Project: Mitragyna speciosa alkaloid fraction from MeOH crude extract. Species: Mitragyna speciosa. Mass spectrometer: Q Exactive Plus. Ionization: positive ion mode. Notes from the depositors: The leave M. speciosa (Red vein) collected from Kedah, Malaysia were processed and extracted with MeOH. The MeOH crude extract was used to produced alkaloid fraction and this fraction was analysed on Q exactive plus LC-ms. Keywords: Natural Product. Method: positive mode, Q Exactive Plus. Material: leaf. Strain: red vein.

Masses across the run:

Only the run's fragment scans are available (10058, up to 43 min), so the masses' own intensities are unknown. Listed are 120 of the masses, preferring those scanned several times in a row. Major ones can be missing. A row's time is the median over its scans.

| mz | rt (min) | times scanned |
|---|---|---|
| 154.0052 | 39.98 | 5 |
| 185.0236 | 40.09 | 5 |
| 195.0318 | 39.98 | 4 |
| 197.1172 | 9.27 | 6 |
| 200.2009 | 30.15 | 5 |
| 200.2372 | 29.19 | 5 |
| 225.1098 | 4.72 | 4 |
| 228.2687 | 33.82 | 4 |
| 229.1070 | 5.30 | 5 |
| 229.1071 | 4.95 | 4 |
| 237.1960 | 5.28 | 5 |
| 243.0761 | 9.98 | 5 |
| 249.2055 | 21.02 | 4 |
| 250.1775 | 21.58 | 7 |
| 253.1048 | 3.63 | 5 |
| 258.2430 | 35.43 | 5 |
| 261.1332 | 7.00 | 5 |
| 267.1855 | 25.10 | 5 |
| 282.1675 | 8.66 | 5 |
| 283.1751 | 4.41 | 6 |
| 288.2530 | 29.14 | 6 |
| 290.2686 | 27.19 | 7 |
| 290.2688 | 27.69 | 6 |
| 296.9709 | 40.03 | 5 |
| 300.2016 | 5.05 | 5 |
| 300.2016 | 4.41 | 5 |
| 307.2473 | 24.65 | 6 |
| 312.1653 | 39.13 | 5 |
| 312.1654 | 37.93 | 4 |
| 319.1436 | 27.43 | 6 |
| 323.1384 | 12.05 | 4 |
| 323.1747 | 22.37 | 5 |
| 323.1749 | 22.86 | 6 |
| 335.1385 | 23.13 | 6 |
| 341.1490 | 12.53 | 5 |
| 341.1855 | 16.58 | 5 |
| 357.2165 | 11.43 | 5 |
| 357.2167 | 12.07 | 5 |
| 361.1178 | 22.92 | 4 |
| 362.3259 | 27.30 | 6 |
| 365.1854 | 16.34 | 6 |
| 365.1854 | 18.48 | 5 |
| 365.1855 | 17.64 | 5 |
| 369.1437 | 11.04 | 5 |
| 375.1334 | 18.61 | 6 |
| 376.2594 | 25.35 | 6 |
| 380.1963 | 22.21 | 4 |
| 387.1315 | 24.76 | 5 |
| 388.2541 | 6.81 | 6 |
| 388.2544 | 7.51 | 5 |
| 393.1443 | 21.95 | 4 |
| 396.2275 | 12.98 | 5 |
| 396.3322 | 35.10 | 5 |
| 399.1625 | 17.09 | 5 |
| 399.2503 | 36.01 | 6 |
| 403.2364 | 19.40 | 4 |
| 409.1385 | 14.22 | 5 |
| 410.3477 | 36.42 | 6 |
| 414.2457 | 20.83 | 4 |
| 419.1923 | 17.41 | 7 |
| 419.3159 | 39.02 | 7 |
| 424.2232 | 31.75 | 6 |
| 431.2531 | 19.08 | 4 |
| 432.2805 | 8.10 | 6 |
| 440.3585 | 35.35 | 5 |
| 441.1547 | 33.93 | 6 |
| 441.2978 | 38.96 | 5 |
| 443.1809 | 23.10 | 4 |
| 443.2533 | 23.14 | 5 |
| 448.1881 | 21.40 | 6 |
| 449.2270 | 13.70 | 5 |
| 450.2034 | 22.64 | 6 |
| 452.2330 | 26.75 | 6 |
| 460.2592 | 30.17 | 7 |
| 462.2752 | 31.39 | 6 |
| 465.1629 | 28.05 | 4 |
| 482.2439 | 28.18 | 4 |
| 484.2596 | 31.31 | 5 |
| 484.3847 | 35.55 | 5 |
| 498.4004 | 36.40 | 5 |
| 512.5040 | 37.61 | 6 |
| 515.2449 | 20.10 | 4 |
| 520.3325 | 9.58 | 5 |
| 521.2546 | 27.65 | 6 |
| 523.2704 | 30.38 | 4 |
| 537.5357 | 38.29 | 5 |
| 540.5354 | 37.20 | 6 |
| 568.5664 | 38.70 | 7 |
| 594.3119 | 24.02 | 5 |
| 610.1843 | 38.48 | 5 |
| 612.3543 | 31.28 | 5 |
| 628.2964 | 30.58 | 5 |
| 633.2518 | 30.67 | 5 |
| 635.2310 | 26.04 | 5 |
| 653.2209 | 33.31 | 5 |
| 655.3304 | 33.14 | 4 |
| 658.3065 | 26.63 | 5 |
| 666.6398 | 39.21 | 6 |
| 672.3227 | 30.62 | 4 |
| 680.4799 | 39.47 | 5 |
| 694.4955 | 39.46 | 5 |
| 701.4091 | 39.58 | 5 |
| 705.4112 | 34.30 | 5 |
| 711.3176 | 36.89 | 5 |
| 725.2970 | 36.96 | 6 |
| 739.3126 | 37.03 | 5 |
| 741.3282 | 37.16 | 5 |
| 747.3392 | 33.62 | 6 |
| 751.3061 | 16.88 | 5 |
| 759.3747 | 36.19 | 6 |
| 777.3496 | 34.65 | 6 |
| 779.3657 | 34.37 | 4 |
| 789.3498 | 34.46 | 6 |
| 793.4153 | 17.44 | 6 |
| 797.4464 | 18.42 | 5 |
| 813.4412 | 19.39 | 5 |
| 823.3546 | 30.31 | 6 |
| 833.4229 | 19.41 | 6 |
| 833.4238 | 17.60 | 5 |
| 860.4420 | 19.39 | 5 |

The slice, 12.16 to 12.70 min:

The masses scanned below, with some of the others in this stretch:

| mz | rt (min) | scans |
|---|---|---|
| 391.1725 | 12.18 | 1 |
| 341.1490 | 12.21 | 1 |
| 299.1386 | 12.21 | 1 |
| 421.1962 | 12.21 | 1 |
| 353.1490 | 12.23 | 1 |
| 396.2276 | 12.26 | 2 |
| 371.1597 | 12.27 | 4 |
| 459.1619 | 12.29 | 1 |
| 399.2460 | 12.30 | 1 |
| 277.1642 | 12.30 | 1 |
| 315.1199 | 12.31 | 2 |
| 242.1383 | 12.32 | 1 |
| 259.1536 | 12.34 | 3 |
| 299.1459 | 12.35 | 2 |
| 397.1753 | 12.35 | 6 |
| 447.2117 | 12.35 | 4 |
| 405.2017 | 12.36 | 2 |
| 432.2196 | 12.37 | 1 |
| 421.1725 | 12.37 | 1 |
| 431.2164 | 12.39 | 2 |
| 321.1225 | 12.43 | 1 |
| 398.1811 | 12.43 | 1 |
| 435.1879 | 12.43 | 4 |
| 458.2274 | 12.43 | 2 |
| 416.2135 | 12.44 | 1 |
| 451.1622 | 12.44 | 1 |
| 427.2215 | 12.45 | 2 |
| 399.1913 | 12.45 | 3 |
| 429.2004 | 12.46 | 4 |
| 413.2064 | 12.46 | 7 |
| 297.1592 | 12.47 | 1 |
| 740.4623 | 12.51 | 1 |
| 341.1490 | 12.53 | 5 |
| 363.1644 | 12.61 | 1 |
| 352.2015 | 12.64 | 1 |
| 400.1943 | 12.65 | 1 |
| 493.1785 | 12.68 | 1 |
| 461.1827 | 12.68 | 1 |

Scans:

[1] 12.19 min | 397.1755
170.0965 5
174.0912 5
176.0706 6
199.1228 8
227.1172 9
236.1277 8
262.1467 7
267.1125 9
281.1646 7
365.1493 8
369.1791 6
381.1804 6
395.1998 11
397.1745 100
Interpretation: Likely formula C22H24N2O5 ([M+H]+, ion C22H25N2O5+). A better scan would help confirm this.
Fragment ions:
  170.0965: C12H12N+
  174.0912: C11H12NO+
  176.0706: C10H10NO2+
  199.1228: C13H15N2+
  227.1172: C14H15N2O+
  236.1277: C13H18NO3+
  262.1467: C18H18N2+•
  267.1125: C16H15N2O2+
  281.1646: C18H21N2O+
  365.1493: C21H21N2O4+ loss of CH4O
  369.1791: C21H25N2O4+ loss of CO
  397.1745: precursor

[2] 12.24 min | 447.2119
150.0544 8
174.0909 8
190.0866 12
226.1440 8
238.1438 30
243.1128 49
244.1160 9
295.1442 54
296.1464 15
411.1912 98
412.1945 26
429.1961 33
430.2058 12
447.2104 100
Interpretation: Tentative composition C23H31N2O7+.
Fragment ions:
  150.0544: C8H8NO2+
  174.0909: C11H12NO+
  190.0866: C11H12NO2+
  226.1440: C12H20NO3+
  238.1438: C13H20NO3+
  243.1128: C14H15N2O2+
  295.1442: C18H19N2O2+
  411.1912: C23H27N2O5+ loss of 2 H2O
  447.2104: precursor

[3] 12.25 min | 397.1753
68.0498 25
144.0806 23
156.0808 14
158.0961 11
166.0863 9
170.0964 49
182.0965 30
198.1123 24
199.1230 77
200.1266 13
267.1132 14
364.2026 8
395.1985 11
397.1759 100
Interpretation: Likely formula C22H24N2O5 ([M+H]+, ion C22H25N2O5+).
Fragment ions:
  68.0498: C4H6N+
  144.0806: C10H10N+
  156.0808: C11H10N+
  158.0961: C11H12N+
  166.0863: C9H12NO2+
  170.0964: C12H12N+
  182.0965: C13H12N+
  198.1123: C10H16NO3+
  199.1230: C13H15N2+
  267.1132: C16H15N2O2+
  397.1759: precursor

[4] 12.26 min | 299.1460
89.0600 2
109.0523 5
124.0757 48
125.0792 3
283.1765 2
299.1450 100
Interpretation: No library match. No formula scored well.

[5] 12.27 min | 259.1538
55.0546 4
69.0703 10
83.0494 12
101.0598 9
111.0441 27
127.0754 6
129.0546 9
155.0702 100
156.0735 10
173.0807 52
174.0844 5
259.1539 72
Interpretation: Tentative composition C13H23O5+. This spectrum alone may not be enough to confirm it.
Fragment ions:
  55.0546: C4H7+
  69.0703: C5H9+
  83.0494: C5H7O+
  101.0598: C5H9O2+
  111.0441: C6H7O2+
  127.0754: C7H11O2+
  129.0546: C6H9O3+
  155.0702: C8H11O3+
  173.0807: C8H13O4+ loss of C5H10O
  259.1539: precursor

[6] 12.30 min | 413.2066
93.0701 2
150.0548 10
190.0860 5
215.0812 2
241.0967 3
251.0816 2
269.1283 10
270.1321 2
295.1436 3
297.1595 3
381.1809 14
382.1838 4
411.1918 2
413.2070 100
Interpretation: Likely formula C23H28N2O5 ([M+H]+, ion C23H29N2O5+).
Fragment ions:
  93.0701: C7H9+
  150.0548: C8H8NO2+
  190.0860: C11H12NO2+
  215.0812: C12H11N2O2+
  241.0967: C14H13N2O2+
  251.0816: C15H11N2O2+
  269.1283: C16H17N2O2+
  295.1436: C18H19N2O2+
  297.1595: C18H21N2O2+
  381.1809: C22H25N2O4+ loss of CH4O
  413.2070: precursor

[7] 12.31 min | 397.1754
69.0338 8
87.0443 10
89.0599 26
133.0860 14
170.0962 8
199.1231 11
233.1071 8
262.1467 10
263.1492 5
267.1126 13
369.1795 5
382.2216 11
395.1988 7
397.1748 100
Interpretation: Likely formula C22H24N2O5 ([M+H]+, ion C22H25N2O5+). A better scan would help confirm this.
Fragment ions:
  69.0338: C4H5O+
  87.0443: C4H7O2+
  170.0962: C12H12N+
  199.1231: C13H15N2+
  233.1071: C16H13N2+
  262.1467: C18H18N2+•
  267.1126: C16H15N2O2+
  369.1795: C21H25N2O4+ loss of CO
  397.1748: precursor

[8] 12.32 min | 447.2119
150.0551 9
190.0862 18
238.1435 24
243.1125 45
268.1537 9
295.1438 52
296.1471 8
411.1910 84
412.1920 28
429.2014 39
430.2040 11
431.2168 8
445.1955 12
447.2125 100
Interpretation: Tentative composition C23H31N2O7+.
Fragment ions:
  150.0551: C8H8NO2+
  190.0862: C11H12NO2+
  238.1435: C13H20NO3+
  243.1125: C14H15N2O2+
  268.1537: C14H22NO4+
  295.1438: C18H19N2O2+
  411.1910: C23H27N2O5+ loss of 2 H2O
  429.2014: C23H29N2O6+ loss of H2O
  447.2125: precursor

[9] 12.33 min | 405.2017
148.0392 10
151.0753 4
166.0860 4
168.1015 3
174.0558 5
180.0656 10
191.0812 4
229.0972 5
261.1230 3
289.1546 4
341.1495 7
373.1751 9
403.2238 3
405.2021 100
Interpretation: Likely formula C21H28N2O6 ([M+H]+, ion C21H29N2O6+).
Fragment ions:
  148.0392: C8H6NO2+
  151.0753: C9H11O2+
  166.0860: C9H12NO2+
  168.1015: C9H14NO2+
  174.0558: C10H8NO2+
  180.0656: C9H10NO3+
  191.0812: C10H11N2O2+
  229.0972: C13H13N2O2+
  261.1230: C14H17N2O3+
  289.1546: C16H21N2O3+
  341.1495: C19H21N2O4+
  373.1751: C20H25N2O5+ loss of CH4O
  405.2021: precursor

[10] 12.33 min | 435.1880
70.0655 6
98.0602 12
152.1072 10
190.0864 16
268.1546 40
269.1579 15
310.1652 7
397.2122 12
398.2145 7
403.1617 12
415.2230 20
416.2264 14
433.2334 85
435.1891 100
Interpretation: Ion formula C23H28N2NaO5+; adduct and structure open. This ion alone may not settle the call.

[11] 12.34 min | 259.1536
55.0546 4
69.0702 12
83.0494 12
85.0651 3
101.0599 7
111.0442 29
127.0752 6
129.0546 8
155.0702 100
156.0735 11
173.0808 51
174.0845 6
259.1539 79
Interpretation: Tentative composition C13H23O5+. This spectrum alone may not be enough to confirm it.
Fragment ions:
  55.0546: C4H7+
  69.0702: C5H9+
  83.0494: C5H7O+
  101.0599: C5H9O2+
  111.0442: C6H7O2+
  127.0752: C7H11O2+
  129.0546: C6H9O3+
  155.0702: C8H11O3+
  173.0808: C8H13O4+ loss of C5H10O
  259.1539: precursor

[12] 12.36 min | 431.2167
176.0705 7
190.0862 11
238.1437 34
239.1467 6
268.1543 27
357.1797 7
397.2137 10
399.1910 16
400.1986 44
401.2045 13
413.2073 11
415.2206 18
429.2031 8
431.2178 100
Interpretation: Tentatively CCC1CN2CCC3(OO)C(=Nc4cccc(OC)c43)C2CC1C(=COC)C(=O)OC or a related isomer (C23H30N2O6, [M+H]+).
Chance of each structure for C23H30N2O6 [M+H]+:
  10% CCC1CN2CCC3(OO)C(=Nc4cccc(OC)c43)C2CC1C(=COC)C(=O)OC
  90% not listed
Fragment ions:
  176.0705: C10H10NO2+
  190.0862: C11H12NO2+
  238.1437: C13H20NO3+
  268.1543: C14H22NO4+
  357.1797: C20H25N2O4+ loss of C3H6O2
  399.1910: C22H27N2O5+ loss of CH4O
  400.1986: C22H28N2O5+•
  413.2073: C23H29N2O5+ loss of H2O
  431.2178: precursor

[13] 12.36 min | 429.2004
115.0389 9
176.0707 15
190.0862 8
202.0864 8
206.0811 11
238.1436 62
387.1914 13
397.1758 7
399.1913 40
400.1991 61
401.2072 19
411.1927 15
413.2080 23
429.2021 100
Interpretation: Likely formula C23H28N2O6 ([M+H]+, ion C23H29N2O6+).
Fragment ions:
  115.0389: C5H7O3+
  176.0707: C10H10NO2+
  190.0862: C11H12NO2+
  202.0864: C12H12NO2+
  206.0811: C11H12NO3+
  238.1436: C13H20NO3+
  387.1914: C21H27N2O5+ loss of C2H2O
  397.1758: C22H25N2O5+ loss of CH4O
  399.1913: C22H27N2O5+ loss of CH2O
  400.1991: C22H28N2O5+•
  401.2072: C22H29N2O5+ loss of CO
  411.1927: C23H27N2O5+ loss of H2O
  429.2021: precursor

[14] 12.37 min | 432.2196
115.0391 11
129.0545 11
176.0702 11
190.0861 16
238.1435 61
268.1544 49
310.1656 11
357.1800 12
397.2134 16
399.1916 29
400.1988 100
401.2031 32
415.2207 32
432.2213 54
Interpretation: Likely formula C23H30N2O6 ([M+H]+, ion C23H31N2O6+). What was isolated is the M+1 isotope of that ion.

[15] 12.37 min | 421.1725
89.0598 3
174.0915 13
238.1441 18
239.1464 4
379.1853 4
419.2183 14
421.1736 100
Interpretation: Likely formula C22H26N2O5 ([M+Na]+, ion C22H26N2NaO5+). This ion alone may not settle the call.
Fragment ions:
  174.0915: C11H12NO+
  238.1441: C13H20NO3+
  421.1736: precursor

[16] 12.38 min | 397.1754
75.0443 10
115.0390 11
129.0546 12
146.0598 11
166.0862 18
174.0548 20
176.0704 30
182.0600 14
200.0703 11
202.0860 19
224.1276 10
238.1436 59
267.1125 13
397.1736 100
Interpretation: Likely formula C22H24N2O5 ([M+H]+, ion C22H25N2O5+).
Fragment ions:
  75.0443: C3H7O2+
  115.0390: C5H7O3+
  129.0546: C6H9O3+
  146.0598: C9H8NO+
  166.0862: C9H12NO2+
  174.0548: C10H8NO2+
  176.0704: C10H10NO2+
  182.0600: C12H8NO+
  200.0703: C12H10NO2+
  202.0860: C12H12NO2+
  224.1276: C12H18NO3+
  238.1436: C13H20NO3+
  267.1125: C16H15N2O2+
  397.1736: precursor

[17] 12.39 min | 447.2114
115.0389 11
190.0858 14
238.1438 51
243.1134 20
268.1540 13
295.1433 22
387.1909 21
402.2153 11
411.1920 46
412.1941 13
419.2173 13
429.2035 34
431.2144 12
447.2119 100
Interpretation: Tentative composition C23H31N2O7+.
Fragment ions:
  115.0389: C5H7O3+
  190.0858: C11H12NO2+
  238.1438: C13H20NO3+
  243.1134: C14H15N2O2+
  268.1540: C14H22NO4+
  295.1433: C18H19N2O2+
  387.1909: C21H27N2O5+ loss of C2H4O2
  402.2153: C22H30N2O5+•
  411.1920: C23H27N2O5+ loss of 2 H2O
  419.2173: C22H31N2O6+ loss of CO
  429.2035: C23H29N2O6+ loss of H2O
  447.2119: precursor

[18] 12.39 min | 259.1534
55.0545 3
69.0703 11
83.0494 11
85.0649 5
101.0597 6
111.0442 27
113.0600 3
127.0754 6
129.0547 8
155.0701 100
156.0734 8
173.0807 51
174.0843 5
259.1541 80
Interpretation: Tentative composition C13H23O5+. This spectrum alone may not be enough to confirm it.
Fragment ions:
  69.0703: C5H9+
  83.0494: C5H7O+
  85.0649: C5H9O+
  101.0597: C5H9O2+
  111.0442: C6H7O2+
  127.0754: C7H11O2+
  129.0547: C6H9O3+
  155.0701: C8H11O3+
  173.0807: C8H13O4+ loss of C5H10O
  259.1541: precursor

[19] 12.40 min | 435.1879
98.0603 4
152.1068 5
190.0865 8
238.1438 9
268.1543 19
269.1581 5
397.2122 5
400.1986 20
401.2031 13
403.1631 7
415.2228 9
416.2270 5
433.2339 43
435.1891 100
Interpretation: Ion formula C23H28N2NaO5+; adduct and structure open. This ion alone may not settle the call.

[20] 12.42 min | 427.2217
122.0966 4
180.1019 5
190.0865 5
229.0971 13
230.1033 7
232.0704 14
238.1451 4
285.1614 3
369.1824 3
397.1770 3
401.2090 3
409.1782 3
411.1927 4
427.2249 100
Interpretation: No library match. No formula scored well. By mass alone: 122.0966 C8H12N+.

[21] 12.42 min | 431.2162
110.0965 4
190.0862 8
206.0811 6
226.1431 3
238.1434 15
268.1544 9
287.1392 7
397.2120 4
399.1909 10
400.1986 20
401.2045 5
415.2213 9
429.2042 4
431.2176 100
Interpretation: Tentatively CCC1CN2CCC3(OO)C(=Nc4cccc(OC)c43)C2CC1C(=COC)C(=O)OC or a related isomer (C23H30N2O6, [M+H]+).
Chance of each structure for C23H30N2O6 [M+H]+:
  10% CCC1CN2CCC3(OO)C(=Nc4cccc(OC)c43)C2CC1C(=COC)C(=O)OC
  90% not listed
Fragment ions:
  110.0965: C7H12N+
  190.0862: C11H12NO2+
  206.0811: C11H12NO3+
  226.1431: C12H20NO3+
  238.1434: C13H20NO3+
  268.1544: C14H22NO4+
  287.1392: C16H19N2O3+
  399.1909: C22H27N2O5+ loss of CH4O
  400.1986: C22H28N2O5+•
  431.2176: precursor

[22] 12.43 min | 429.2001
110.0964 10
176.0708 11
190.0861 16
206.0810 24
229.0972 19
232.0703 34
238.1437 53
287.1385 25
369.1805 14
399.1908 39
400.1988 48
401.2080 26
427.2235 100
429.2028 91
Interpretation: Likely formula C23H28N2O6 ([M+H]+, ion C23H29N2O6+).
Fragment ions:
  110.0964: C7H12N+
  176.0708: C10H10NO2+
  190.0861: C11H12NO2+
  206.0810: C11H12NO3+
  229.0972: C13H13N2O2+
  232.0703: C8H12N2O6+•
  238.1437: C13H20NO3+
  287.1385: C16H19N2O3+
  369.1805: C21H25N2O4+ loss of C2H4O2
  399.1908: C22H27N2O5+ loss of CH2O
  400.1988: C22H28N2O5+•
  401.2080: C22H29N2O5+ loss of CO
  429.2028: precursor

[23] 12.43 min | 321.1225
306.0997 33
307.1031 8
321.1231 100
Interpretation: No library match. Tentative formulas, best first: C19H17N2O3+ 0.11.

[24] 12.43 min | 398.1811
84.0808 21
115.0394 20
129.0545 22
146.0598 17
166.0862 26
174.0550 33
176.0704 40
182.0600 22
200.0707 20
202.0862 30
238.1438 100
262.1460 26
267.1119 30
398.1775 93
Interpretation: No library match. No formula scored well. By mass alone: 115.0394 C5H7O3+, 84.0808 C5H10N+.

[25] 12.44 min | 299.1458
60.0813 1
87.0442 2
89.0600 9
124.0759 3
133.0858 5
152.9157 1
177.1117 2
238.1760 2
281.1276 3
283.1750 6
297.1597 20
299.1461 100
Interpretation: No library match. No formula scored well. By mass alone: 89.0600 C4H9O2+, 87.0442 C4H7O2+, 60.0813 C3H10N+.

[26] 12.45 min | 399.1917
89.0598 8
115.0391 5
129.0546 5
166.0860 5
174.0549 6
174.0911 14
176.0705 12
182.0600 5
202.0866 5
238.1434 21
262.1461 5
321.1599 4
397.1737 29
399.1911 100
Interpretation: Likely formula C22H26N2O5 ([M+H]+, ion C22H27N2O5+). A better scan would help confirm this.
Fragment ions:
  115.0391: C5H7O3+
  129.0546: C6H9O3+
  166.0860: C9H12NO2+
  174.0549: C10H8NO2+
  174.0911: C11H12NO+
  176.0705: C10H10NO2+
  182.0600: C12H8NO+
  202.0866: C12H12NO2+
  238.1434: C13H20NO3+
  262.1461: C18H18N2+•
  321.1599: C20H21N2O2+ loss of C2H6O3
  399.1911: precursor

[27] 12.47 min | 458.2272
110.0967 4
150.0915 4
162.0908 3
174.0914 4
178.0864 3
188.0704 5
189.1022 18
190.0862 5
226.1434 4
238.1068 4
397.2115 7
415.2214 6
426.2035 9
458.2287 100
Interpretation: Likely formula C24H31N3O6 ([M+H]+, ion C24H32N3O6+).
Fragment ions:
  110.0967: C7H12N+
  150.0915: C9H12NO+
  162.0908: C10H12NO+
  174.0914: C11H12NO+
  178.0864: C10H12NO2+
  188.0704: C11H10NO2+
  189.1022: C11H13N2O+
  190.0862: C11H12NO2+
  226.1434: C12H20NO3+
  238.1068: C12H16NO4+
  397.2115: C23H29N2O4+ loss of CH3NO2
  415.2214: C23H31N2O5+ loss of HNCO
  426.2035: C23H28N3O5+ loss of CH4O
  458.2287: precursor

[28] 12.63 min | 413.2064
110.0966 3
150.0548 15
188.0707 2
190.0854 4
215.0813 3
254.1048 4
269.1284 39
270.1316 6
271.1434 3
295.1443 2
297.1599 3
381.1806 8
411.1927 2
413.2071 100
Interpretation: Likely formula C23H28N2O5 ([M+H]+, ion C23H29N2O5+).
Fragment ions:
  110.0966: C7H12N+
  150.0548: C8H8NO2+
  188.0707: C11H10NO2+
  190.0854: C11H12NO2+
  215.0813: C12H11N2O2+
  269.1284: C16H17N2O2+
  271.1434: C16H19N2O2+
  295.1443: C18H19N2O2+
  297.1599: C18H21N2O2+
  381.1806: C22H25N2O4+ loss of CH4O
  413.2071: precursor

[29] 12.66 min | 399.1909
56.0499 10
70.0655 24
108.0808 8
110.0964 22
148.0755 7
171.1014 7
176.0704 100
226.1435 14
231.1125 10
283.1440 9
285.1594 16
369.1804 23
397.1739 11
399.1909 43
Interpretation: Likely formula C22H26N2O5 ([M+H]+, ion C22H27N2O5+).
Fragment ions:
  56.0499: C3H6N+
  70.0655: C4H8N+
  108.0808: C7H10N+
  110.0964: C7H12N+
  148.0755: C9H10NO+
  171.1014: C9H15O3+
  176.0704: C10H10NO2+
  226.1435: C12H20NO3+
  231.1125: C13H15N2O2+
  283.1440: C17H19N2O2+
  285.1594: C17H21N2O2+
  369.1804: C21H25N2O4+ loss of CH2O
  399.1909: precursor

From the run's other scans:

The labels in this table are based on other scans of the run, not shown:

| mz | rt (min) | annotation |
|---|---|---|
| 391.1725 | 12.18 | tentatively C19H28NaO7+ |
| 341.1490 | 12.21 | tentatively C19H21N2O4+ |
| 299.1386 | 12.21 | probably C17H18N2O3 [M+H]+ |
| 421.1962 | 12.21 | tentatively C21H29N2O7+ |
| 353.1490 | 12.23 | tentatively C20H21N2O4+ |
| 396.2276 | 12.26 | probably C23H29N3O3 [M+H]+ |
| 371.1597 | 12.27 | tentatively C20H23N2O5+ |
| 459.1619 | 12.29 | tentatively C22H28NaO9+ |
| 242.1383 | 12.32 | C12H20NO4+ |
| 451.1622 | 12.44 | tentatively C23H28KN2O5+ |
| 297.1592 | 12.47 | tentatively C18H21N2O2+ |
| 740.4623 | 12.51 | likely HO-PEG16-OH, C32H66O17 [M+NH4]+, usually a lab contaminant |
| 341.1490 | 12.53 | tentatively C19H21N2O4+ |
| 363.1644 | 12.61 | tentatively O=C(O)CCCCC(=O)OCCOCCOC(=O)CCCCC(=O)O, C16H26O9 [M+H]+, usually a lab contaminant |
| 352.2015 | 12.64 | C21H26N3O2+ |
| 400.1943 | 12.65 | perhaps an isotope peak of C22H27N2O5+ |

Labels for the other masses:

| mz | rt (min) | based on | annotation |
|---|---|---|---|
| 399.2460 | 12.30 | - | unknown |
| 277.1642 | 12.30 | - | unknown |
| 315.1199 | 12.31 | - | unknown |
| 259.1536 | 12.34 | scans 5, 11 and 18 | tentatively C13H23O5+ |
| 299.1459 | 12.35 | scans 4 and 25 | unknown |
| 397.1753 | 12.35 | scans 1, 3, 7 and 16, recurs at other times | probably C22H24N2O5 [M+H]+ (perhaps background, or a peak's tail) |
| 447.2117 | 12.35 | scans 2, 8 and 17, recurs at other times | tentatively C23H31N2O7+ (perhaps background, or a peak's tail) |
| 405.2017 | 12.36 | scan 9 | probably C21H28N2O6 [M+H]+ |
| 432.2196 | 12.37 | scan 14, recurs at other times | perhaps an isotope peak of C23H31N2O6+ (perhaps background, or a peak's tail) |
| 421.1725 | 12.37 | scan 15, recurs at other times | probably C22H26N2O5 [M+Na]+ (perhaps background, or a peak's tail) |
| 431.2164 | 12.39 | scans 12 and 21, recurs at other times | tentatively CCC1CN2CCC3(OO)C(=Nc4cccc(OC)c43)C2CC1C(=COC)C(=O)OC or an isomer, C23H30N2O6 [M+H]+ (perhaps background, or a peak's tail) |
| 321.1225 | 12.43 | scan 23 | unknown |
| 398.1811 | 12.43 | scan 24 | unknown |
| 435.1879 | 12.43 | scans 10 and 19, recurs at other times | probably C23H28N2NaO5+ (perhaps background, or a peak's tail) |
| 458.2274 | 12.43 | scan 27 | probably C24H31N3O6 [M+H]+ |
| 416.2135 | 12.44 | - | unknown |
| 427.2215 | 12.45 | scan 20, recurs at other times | unknown (perhaps background, or a peak's tail) |
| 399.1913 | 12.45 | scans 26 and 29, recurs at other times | probably C22H26N2O5 [M+H]+ (perhaps background, or a peak's tail) |
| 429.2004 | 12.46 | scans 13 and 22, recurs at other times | probably C23H28N2O6 [M+H]+ (perhaps background, or a peak's tail) |
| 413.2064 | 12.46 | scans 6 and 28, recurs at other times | probably C23H28N2O5 [M+H]+ (perhaps background, or a peak's tail) |
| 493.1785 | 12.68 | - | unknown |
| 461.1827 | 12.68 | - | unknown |